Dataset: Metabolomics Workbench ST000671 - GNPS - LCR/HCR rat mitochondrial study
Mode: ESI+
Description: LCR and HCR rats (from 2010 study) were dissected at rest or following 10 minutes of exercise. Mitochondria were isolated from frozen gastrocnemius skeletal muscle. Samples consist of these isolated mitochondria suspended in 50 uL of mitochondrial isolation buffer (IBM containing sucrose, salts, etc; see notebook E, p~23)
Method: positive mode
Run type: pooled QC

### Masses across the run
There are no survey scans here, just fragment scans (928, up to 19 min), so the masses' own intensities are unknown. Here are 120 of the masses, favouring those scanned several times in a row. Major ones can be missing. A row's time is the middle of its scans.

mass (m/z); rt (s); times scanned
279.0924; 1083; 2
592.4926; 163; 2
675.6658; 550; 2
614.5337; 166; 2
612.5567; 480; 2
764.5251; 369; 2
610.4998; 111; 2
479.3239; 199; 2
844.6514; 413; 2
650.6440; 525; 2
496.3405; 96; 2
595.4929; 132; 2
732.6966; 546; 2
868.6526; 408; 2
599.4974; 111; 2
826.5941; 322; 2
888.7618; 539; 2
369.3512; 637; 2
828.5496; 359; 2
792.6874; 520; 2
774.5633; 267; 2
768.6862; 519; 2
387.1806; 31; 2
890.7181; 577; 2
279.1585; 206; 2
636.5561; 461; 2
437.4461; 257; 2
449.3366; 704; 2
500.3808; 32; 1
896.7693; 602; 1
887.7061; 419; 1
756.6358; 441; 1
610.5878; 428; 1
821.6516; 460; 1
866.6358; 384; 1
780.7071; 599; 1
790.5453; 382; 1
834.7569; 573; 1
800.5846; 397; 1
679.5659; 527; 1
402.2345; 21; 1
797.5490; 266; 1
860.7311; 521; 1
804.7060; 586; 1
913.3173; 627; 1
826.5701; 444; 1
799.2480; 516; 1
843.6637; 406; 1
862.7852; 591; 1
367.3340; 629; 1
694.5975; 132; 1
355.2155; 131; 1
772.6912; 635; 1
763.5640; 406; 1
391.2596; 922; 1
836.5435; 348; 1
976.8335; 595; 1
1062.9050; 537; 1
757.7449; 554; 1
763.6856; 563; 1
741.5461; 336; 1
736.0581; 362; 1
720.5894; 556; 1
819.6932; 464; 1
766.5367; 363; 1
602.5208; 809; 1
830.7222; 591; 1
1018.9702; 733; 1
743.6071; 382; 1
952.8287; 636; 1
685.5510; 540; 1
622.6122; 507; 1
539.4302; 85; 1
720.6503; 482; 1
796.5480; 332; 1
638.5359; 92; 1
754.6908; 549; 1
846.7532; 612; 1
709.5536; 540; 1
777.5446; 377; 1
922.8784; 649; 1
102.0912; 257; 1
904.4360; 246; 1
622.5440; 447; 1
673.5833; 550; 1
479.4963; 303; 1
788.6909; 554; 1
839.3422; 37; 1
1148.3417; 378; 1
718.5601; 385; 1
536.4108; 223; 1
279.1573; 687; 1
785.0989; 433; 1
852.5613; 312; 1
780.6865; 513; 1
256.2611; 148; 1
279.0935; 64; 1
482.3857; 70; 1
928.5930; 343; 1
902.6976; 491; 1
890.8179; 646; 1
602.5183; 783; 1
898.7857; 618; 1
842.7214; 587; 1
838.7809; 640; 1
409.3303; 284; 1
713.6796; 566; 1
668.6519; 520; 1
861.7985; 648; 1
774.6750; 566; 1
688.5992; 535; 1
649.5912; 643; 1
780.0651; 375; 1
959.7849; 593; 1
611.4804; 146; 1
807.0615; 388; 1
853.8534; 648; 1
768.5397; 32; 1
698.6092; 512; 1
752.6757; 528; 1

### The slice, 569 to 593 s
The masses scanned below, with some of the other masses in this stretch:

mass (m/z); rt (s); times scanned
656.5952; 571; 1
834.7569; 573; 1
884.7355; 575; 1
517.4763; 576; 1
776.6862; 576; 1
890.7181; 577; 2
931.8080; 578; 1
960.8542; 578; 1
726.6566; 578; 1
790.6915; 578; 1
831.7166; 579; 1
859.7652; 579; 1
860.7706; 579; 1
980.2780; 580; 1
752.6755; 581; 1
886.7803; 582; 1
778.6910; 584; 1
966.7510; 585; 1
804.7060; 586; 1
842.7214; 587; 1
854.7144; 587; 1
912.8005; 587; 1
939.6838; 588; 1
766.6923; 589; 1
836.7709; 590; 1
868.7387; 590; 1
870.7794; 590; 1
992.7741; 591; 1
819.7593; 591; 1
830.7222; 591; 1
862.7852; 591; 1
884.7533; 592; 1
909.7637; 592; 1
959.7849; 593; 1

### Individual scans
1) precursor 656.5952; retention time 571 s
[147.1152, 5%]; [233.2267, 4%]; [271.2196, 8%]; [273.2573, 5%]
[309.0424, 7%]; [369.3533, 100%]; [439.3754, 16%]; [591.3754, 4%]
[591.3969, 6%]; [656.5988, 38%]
C43H78NO3+; most likely C43H74O3 as [M+NH4]+. No structure assigned.
Assigned peaks: 273.2573 C20H33+; 369.3533 C27H45+; 656.5988 precursor

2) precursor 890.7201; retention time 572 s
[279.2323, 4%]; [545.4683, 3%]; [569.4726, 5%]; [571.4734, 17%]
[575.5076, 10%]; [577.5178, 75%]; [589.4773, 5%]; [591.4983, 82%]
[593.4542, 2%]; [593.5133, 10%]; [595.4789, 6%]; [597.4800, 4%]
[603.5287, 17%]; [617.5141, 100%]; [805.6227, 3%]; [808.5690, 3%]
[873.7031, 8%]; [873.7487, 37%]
Tentative composition C57H96NO6+.
Assigned peaks: 569.4726 C41H61O+; 571.4734 C37H63O4+; 577.5178 C37H69O4+; 591.4983 C37H67O5+; 593.5133 C37H69O5+; 617.5141 C39H69O5+; 873.7031 C57H93O6+ loss of NH3

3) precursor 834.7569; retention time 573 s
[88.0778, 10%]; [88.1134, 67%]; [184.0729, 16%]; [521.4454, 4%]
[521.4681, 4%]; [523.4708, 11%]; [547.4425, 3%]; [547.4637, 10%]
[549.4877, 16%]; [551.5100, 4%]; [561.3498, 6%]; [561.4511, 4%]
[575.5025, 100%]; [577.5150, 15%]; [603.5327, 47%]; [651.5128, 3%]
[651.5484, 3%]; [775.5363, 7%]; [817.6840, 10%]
Composition C52H100NO6+; not identified further.
Assigned peaks: 523.4708 C33H63O4+; 549.4877 C35H65O4+; 575.5025 C37H67O4+; 603.5327 C39H71O4+

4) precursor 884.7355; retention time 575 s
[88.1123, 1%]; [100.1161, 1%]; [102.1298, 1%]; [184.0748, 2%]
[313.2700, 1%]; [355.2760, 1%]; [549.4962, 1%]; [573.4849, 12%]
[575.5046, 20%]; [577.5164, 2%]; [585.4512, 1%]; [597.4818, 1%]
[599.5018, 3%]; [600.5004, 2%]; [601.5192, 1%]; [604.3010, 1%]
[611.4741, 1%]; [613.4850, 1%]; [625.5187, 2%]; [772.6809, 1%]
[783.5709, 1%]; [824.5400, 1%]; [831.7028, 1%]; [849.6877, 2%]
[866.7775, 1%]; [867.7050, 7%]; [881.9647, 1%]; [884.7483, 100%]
Tentative composition C55H98NO7+.
Assigned peaks: 575.5046 C37H67O4+; 585.4512 C37H61O5+; 599.5018 C39H67O4+; 600.5004 C38H66NO4+; 601.5192 C39H69O4+; 625.5187 C41H69O4+; 867.7050 C55H95O7+ loss of NH3

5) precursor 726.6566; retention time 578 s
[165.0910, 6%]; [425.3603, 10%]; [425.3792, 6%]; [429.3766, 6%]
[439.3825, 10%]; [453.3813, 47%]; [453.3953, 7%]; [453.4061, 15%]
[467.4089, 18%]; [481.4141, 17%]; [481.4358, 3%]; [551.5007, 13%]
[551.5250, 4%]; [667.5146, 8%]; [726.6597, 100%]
Tentative composition C44H88NO6+.
Assigned peaks: 165.0910 C10H13O2+; 453.3953 C28H53O4+; 467.4089 C29H55O4+; 726.6597 precursor

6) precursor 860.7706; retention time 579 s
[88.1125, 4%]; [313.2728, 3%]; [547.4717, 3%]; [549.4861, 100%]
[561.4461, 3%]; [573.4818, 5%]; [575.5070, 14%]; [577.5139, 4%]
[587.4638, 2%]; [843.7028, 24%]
C54H102NO6+; most likely C54H98O6 as [M+NH4]+. No structure assigned. Class: Glycerolipids.
Assigned peaks: 549.4861 C35H65O4+; 575.5070 C37H67O4+

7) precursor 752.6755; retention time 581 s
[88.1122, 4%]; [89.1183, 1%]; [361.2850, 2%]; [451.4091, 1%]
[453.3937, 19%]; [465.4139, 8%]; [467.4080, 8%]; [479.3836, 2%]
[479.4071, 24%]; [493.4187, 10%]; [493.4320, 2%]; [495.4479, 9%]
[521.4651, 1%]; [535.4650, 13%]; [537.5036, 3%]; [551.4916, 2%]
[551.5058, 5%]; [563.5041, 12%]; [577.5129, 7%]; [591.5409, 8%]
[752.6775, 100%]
Composition C46H90NO6+; not identified further. A better scan would help confirm this.

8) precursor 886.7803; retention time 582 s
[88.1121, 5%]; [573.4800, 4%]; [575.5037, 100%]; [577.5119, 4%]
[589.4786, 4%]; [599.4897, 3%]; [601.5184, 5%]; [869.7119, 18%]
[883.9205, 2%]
triacylglycerol; TG 53:4; C56H100O6; [M+NH4]+.
Assigned peaks: 88.1121 C5H14N+; 575.5037 C37H67O4+; 601.5184 C39H69O4+

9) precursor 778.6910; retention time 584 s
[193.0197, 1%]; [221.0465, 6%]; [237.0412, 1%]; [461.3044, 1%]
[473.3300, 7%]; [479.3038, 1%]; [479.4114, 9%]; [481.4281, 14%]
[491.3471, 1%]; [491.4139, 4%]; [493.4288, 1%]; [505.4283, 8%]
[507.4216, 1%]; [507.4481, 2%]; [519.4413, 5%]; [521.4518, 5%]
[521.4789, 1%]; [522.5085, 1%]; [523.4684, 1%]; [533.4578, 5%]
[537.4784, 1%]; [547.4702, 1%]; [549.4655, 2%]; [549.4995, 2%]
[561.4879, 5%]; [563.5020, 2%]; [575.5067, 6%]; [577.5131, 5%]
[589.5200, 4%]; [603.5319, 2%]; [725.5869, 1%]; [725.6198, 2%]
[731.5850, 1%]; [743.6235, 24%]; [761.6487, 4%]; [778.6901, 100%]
Composition C48H92NO6+; not identified further.
Assigned peaks: 479.4114 C30H55O4+; 481.4281 C30H57O4+; 493.4288 C31H57O4+; 505.4283 C32H57O4+; 519.4413 C33H59O4+; 533.4578 C34H61O4+; 547.4702 C35H63O4+; 561.4879 C36H65O4+; 563.5020 C36H67O4+; 575.5067 C37H67O4+; 589.5200 C38H69O4+; 778.6901 precursor

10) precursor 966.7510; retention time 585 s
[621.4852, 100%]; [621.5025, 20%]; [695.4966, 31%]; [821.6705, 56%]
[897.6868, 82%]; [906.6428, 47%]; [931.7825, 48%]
Tentative composition C63H100NO6+. Class: Glycerolipids.
Assigned peaks: 621.4852 C41H65O4+; 621.5025 C45H65O+; 897.6868 C58H91NO6+•

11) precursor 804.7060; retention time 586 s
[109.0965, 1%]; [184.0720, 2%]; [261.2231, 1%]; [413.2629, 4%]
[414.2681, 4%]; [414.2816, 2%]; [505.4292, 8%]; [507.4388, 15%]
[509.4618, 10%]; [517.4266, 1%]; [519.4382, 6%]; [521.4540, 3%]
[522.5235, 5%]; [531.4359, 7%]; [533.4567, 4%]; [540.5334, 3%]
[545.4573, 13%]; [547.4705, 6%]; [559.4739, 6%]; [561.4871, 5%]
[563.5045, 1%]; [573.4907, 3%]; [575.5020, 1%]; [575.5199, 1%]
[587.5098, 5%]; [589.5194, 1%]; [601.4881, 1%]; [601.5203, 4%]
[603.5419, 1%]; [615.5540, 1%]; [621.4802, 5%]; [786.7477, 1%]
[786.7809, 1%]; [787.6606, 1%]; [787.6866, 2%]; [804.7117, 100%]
Composition C50H94NO6+; not identified further. Class: Glycerolipids.
Assigned peaks: 261.2231 C18H29O+; 507.4388 C32H59O4+; 517.4266 C33H57O4+; 522.5235 C34H68NO2+; 533.4567 C34H61O4+; 540.5334 C34H70NO3+; 545.4573 C35H61O4+; 547.4705 C35H63O4+; 559.4739 C36H63O4+; 561.4871 C36H65O4+; 563.5045 C36H67O4+; 573.4907 C37H65O4+; 575.5020 C37H67O4+; 589.5194 C38H69O4+; 601.5203 C39H69O4+; 615.5540 C37H75O6+; 787.6866 C50H91O6+ loss of NH3; 804.7117 precursor

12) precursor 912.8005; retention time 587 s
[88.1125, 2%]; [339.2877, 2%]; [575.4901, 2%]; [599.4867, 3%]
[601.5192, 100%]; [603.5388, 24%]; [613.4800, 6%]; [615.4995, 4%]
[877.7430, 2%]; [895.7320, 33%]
C58H106NO6+; most likely C58H102O6 as [M+NH4]+. No structure assigned. Class: Glycerolipids.
Assigned peaks: 601.5192 C39H69O4+; 603.5388 C39H71O4+; 613.4800 C39H65O5+; 615.4995 C39H67O5+

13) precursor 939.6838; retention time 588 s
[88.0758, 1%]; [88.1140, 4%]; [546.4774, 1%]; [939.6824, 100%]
Tentative composition C59H96KO6+. This ion alone may not settle the call.

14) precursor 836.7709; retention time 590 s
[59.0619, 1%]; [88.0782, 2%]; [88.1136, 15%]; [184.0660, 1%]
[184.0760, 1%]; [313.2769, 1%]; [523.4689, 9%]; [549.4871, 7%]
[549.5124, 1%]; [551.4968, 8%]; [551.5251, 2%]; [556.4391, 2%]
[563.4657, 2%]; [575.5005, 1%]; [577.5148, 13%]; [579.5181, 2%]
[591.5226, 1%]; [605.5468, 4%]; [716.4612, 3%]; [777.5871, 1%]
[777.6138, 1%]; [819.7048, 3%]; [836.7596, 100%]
Formula only (level 4): ion C52H102NO6+; adduct uncertain.
Assigned peaks: 184.0760 C12H10NO+; 549.4871 C35H65O4+

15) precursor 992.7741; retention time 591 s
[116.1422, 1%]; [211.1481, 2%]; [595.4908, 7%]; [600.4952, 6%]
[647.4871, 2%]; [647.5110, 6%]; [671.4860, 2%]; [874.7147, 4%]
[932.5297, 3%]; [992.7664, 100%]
Tentative composition C65H102NO6+. A better scan would help confirm this.
Assigned peaks: 211.1481 C16H19+; 647.4871 C46H63O2+; 992.7664 precursor

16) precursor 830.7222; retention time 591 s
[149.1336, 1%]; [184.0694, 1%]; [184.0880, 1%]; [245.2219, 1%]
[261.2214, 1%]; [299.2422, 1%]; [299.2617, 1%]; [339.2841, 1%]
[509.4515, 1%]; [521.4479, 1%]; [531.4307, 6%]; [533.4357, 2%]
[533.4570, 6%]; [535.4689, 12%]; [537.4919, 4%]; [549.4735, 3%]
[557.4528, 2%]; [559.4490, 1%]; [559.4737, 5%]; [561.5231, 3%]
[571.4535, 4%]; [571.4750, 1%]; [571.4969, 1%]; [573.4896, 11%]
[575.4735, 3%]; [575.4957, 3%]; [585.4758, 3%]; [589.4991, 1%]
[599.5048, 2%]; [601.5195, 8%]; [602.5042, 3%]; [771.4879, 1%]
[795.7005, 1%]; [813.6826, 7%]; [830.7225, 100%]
Composition C52H96NO6+; not identified further.
Assigned peaks: 149.1336 C11H17+; 261.2214 C18H29O+; 531.4307 C33H57NO4+•; 533.4570 C34H61O4+; 549.4735 C34H63NO4+•; 559.4737 C36H63O4+; 561.5231 C37H69O3+; 571.4750 C37H63O4+; 573.4896 C37H65O4+; 585.4758 C37H63NO4+•; 599.5048 C39H67O4+; 601.5195 C39H69O4+; 830.7225 precursor

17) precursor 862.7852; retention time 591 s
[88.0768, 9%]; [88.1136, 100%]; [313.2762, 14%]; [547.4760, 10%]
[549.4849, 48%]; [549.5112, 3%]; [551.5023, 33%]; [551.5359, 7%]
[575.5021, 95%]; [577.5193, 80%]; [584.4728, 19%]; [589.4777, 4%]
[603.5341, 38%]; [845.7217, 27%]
Composition C54H104NO6+; not identified further.
Assigned peaks: 547.4760 C35H63O4+; 551.5023 C35H67O4+; 575.5021 C37H67O4+; 577.5193 C37H69O4+; 603.5341 C39H71O4+

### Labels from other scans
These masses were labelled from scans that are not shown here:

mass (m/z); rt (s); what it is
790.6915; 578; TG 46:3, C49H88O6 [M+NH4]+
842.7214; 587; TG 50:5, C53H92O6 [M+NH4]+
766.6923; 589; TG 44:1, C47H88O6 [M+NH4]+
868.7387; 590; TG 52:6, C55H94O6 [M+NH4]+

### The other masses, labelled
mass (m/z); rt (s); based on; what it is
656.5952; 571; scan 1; probably C43H74O3 [M+NH4]+
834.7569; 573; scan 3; C52H100NO6+
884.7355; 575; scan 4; tentatively C55H98NO7+
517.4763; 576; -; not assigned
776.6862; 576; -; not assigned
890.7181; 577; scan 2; tentatively C57H96NO6+
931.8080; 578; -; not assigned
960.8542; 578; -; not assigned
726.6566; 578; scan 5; tentatively C44H88NO6+
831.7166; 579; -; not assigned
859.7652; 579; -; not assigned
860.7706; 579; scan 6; probably C54H98O6 [M+NH4]+
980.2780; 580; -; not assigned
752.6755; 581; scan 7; probably C46H90NO6+
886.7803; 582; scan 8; TG 53:4, C56H100O6 [M+NH4]+
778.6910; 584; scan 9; C48H92NO6+
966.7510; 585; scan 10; tentatively C63H100NO6+
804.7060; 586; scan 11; C50H94NO6+
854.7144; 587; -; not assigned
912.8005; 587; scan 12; probably C58H102O6 [M+NH4]+
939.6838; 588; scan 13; tentatively C59H96KO6+
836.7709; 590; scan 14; C52H102NO6+
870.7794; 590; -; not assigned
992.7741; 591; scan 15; tentatively C65H102NO6+
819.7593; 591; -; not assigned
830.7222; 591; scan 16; C52H96NO6+
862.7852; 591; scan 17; C54H104NO6+
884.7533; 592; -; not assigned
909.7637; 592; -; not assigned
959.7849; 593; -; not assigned